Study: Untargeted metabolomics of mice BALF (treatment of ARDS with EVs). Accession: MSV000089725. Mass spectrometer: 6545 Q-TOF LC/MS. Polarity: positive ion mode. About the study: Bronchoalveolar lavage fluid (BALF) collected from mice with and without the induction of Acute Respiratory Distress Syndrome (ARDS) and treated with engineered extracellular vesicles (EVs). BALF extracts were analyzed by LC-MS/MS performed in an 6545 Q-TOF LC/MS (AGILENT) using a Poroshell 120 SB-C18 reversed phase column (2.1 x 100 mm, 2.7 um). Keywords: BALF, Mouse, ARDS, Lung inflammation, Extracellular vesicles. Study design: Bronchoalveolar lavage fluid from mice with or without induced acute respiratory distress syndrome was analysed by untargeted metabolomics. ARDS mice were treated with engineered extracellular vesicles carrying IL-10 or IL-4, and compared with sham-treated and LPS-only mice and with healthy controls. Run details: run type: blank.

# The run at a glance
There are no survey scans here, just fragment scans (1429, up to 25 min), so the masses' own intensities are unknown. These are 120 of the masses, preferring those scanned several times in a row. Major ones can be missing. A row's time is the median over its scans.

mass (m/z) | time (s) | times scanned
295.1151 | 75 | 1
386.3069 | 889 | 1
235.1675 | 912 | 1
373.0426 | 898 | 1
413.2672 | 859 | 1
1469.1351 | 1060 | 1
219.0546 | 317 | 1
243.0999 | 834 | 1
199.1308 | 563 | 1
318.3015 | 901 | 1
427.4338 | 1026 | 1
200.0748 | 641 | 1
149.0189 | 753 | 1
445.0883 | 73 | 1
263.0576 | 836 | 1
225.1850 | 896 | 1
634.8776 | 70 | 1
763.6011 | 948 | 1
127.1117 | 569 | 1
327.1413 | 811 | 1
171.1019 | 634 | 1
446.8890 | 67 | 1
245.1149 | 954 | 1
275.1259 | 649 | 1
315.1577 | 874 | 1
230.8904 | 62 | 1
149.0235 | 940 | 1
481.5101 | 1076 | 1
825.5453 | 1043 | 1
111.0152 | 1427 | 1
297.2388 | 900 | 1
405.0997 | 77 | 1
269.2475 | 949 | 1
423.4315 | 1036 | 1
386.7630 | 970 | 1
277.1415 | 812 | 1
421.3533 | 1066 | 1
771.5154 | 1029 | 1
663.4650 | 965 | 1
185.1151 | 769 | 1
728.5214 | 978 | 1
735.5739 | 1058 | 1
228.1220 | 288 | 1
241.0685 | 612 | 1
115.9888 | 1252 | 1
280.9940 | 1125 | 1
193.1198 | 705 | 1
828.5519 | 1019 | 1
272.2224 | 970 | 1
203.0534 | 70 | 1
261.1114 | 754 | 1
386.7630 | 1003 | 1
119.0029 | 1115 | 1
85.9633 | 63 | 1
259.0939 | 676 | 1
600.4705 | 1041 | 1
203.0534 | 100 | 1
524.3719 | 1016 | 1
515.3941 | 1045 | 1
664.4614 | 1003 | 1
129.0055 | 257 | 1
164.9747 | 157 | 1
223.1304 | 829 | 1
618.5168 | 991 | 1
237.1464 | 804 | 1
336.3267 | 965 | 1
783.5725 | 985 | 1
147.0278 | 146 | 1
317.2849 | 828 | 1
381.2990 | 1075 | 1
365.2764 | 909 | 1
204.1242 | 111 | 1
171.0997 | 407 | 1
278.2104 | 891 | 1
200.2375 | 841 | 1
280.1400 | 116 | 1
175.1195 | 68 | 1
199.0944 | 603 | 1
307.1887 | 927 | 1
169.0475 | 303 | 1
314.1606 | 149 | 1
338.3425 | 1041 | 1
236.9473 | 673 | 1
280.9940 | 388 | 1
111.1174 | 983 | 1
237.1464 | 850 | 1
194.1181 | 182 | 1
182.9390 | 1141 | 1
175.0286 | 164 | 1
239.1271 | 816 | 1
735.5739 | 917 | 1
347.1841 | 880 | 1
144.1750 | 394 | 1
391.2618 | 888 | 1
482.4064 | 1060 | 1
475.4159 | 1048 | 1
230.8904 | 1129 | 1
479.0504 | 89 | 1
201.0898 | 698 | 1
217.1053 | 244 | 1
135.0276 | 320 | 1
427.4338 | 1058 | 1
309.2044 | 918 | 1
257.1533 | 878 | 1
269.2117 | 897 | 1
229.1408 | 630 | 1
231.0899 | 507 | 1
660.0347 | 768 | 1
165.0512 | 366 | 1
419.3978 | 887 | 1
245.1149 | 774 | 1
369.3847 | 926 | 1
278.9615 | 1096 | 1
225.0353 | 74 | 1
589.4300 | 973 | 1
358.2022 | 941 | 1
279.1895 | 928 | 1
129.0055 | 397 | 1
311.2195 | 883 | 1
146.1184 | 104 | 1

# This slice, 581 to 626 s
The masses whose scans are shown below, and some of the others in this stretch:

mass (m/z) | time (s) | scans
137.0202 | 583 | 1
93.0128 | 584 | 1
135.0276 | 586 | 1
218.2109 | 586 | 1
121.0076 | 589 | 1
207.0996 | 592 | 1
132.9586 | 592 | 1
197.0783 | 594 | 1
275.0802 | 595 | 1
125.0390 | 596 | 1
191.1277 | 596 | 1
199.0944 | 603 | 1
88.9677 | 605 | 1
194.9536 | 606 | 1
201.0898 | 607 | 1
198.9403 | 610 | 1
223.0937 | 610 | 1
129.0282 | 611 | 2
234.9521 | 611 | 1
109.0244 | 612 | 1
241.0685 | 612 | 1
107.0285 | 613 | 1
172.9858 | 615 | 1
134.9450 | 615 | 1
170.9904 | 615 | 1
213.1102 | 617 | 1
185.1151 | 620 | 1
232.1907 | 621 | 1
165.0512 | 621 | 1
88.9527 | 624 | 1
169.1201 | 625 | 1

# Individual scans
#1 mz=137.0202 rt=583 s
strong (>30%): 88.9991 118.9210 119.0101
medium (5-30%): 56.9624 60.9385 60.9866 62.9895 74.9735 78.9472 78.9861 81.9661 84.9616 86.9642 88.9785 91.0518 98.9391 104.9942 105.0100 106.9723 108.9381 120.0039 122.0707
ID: Likely inorganic or metal-containing ion.

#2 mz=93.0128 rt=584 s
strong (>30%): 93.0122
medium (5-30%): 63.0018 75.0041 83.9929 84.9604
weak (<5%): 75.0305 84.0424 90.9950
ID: Tentative composition CH5N2OS+. This scan alone may not settle the call.

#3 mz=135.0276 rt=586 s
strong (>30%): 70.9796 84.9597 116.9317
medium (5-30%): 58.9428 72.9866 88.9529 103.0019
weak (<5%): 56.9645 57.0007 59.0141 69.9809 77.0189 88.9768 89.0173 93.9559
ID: Likely inorganic or metal-containing ion.

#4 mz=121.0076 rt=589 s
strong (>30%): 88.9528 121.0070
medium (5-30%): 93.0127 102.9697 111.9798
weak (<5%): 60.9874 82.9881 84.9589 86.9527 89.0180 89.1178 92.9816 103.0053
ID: Likely inorganic or metal-containing ion.

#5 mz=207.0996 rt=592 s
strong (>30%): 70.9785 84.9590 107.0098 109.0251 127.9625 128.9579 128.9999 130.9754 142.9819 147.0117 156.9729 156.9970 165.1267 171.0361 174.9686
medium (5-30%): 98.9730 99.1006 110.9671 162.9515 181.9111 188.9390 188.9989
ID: Tentative composition C10H16NaO3+. This ion alone may not settle the call. Much of the strong signal is not assigned to this ion.

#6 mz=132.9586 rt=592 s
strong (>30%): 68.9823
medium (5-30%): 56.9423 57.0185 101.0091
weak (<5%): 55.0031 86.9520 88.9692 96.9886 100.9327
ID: Likely inorganic or metal-containing ion.

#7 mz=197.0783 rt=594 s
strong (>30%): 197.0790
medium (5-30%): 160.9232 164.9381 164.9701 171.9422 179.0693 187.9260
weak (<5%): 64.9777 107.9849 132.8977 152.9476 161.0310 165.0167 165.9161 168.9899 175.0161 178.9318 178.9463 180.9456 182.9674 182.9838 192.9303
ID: Tentative composition C8H14NaO4+. This ion alone may not settle the call.

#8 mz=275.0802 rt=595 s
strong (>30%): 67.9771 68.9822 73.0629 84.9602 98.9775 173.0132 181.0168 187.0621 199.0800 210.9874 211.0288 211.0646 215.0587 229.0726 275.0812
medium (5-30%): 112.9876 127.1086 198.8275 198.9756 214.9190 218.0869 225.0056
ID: Mass differences fit CH2O2 to 229.0726, C2H4O2 to 215.0587, CH2O2 + H2O to 211.0646.

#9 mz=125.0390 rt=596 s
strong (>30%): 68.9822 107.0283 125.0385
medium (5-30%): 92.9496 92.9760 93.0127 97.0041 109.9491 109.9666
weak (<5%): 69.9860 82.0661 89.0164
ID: Likely aluminium adduct ion: AlC2H10O4+.

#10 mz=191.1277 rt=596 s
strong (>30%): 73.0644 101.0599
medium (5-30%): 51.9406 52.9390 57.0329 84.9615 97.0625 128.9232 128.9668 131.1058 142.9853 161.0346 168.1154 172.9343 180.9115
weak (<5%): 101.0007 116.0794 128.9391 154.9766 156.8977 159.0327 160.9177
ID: Likely formula C9H18O4 ([M+H]+, ion C9H19O4+).
Peaks: 131.1058 C7H15O2+ (loss of C2H4O2) | 101.0599 C5H9O2+ (loss of C4H10O2) | 73.0644 C4H9O+ | 57.0329 C3H5O+
Candidates for C9H18O4 [M+H]+, with the chance of each: 1-(1-methoxypropan-2-yloxy)propan-2-yl acetate, COCC(C)OCC(C)OC(C)=O: 38% | 2-[2-(3-methoxypropoxy)ethoxymethyl]oxirane, COCCCOCCOCC1CO1: 5% | 2-[2-(2-ethoxyethoxy)ethoxymethyl]oxirane, CCOCCOCCOCC1CO1: 5% | none of these: 52%

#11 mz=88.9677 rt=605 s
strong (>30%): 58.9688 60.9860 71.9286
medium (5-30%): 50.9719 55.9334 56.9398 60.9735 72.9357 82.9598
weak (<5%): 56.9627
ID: Likely inorganic or metal-containing ion.

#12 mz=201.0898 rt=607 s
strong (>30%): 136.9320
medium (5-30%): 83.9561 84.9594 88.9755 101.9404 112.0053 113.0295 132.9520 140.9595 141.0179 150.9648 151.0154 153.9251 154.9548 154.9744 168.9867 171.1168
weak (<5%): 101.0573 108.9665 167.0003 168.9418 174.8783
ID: Tentative composition C11H14NaO2+. This ion alone may not settle the call. Much of the strong signal is not assigned to this ion.

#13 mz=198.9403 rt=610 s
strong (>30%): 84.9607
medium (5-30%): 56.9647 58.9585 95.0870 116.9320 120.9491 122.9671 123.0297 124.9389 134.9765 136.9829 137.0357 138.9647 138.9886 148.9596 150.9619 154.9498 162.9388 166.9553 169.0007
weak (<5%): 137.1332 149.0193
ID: Mass differences fit CO2 to 154.9498, C2H2O3 to 124.9389.

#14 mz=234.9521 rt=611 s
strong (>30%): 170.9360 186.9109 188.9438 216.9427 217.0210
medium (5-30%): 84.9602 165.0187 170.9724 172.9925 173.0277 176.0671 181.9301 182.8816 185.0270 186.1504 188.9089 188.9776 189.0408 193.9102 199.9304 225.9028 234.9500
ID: Mass differences fit C2H6O to 188.9089, CH2O2 + H2O to 170.9360.

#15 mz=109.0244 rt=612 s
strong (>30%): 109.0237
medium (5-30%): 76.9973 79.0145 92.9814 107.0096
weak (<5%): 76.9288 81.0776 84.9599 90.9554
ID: Mass differences fit CH2O to 79.0145, CH4O to 76.9973.

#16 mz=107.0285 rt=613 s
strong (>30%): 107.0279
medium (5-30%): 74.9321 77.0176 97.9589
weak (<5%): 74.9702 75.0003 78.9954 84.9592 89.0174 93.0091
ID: Mass differences fit H2O to 89.0174, CH2O to 77.0176.

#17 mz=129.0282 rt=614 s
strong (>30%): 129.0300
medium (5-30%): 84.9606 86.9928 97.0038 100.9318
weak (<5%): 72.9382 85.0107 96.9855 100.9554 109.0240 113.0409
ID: Likely inorganic or metal-containing ion.

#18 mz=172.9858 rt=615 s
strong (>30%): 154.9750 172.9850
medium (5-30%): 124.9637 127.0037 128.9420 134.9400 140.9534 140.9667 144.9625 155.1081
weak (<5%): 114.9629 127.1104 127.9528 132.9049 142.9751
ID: Mass differences fit H2O to 154.9750.

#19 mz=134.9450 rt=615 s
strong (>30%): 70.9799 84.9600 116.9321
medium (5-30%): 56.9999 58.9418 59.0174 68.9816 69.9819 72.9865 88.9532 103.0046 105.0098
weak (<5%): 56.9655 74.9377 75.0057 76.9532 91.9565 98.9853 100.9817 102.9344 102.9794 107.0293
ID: Likely inorganic or metal-containing ion.

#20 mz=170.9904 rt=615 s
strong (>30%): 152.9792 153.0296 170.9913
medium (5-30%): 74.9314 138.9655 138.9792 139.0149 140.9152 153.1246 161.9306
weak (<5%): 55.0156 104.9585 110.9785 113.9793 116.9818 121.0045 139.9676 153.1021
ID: Likely calcium adduct ion: CaC4H7N2OS+.

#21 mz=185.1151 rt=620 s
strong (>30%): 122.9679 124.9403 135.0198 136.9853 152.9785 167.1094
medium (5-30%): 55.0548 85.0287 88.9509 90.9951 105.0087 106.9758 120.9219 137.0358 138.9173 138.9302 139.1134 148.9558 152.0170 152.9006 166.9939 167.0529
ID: Unassigned.

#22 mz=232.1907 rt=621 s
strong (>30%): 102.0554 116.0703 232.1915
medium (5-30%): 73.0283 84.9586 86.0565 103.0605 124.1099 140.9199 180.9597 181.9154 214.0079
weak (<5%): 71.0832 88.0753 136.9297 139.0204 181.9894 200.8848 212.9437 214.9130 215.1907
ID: Composition C12H26NO3+; not identified further. This scan alone may not settle the call.
Peaks: 232.1915 C12H26NO3+ precursor | 116.0703 C5H10NO2+ | 102.0554 C4H8NO2+ | 88.0753 C4H10NO+ | 73.0283 C3H5O2+

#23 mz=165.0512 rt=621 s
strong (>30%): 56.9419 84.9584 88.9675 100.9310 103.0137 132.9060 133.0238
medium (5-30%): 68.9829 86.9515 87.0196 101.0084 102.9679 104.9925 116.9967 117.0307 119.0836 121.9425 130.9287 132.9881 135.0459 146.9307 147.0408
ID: Mass differences fit H2O to 147.0408, CH4O to 133.0238.

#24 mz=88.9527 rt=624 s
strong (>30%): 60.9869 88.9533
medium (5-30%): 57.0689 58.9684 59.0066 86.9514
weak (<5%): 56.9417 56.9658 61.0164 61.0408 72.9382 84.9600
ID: Likely inorganic or metal-containing ion.

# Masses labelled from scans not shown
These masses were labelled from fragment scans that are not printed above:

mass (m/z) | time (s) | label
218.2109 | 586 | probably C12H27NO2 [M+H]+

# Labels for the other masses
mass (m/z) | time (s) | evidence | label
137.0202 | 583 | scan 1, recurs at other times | probably an inorganic or metal-containing ion (perhaps background, or a peak's tail)
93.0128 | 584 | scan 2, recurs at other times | tentatively CH5N2OS+ (perhaps background, or a peak's tail)
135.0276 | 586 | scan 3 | probably an inorganic or metal-containing ion
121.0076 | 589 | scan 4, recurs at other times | probably an inorganic or metal-containing ion (perhaps background, or a peak's tail)
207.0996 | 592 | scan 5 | tentatively C10H16NaO3+ (the spectrum may be mixed)
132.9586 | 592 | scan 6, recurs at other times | probably an inorganic or metal-containing ion (perhaps background, or a peak's tail)
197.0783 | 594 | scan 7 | tentatively C8H14NaO4+
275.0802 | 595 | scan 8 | unknown
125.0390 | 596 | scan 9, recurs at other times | probably an aluminium adduct ion (perhaps background, or a peak's tail)
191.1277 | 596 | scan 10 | probably C9H18O4 [M+H]+
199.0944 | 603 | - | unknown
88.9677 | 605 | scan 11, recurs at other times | probably an inorganic or metal-containing ion (perhaps background, or a peak's tail)
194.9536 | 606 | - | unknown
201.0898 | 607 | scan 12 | tentatively C11H14NaO2+ (the spectrum may be mixed)
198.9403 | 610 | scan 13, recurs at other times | unknown (perhaps background, or a peak's tail)
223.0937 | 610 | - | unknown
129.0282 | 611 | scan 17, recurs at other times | probably an inorganic or metal-containing ion (perhaps background, or a peak's tail)
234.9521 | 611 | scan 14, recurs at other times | unknown (perhaps background, or a peak's tail)
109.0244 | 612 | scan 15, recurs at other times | unknown (perhaps background, or a peak's tail)
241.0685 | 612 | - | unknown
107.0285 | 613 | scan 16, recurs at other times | unknown (perhaps background, or a peak's tail)
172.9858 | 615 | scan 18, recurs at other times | unknown (perhaps background, or a peak's tail)
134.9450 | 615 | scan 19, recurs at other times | probably an inorganic or metal-containing ion (perhaps background, or a peak's tail)
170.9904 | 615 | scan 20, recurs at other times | probably a calcium adduct ion (perhaps background, or a peak's tail)
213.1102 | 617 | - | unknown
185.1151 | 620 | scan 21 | unknown
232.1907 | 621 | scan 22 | probably C12H26NO3+
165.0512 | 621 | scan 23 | unknown
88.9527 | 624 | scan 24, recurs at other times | probably an inorganic or metal-containing ion (perhaps background, or a peak's tail)
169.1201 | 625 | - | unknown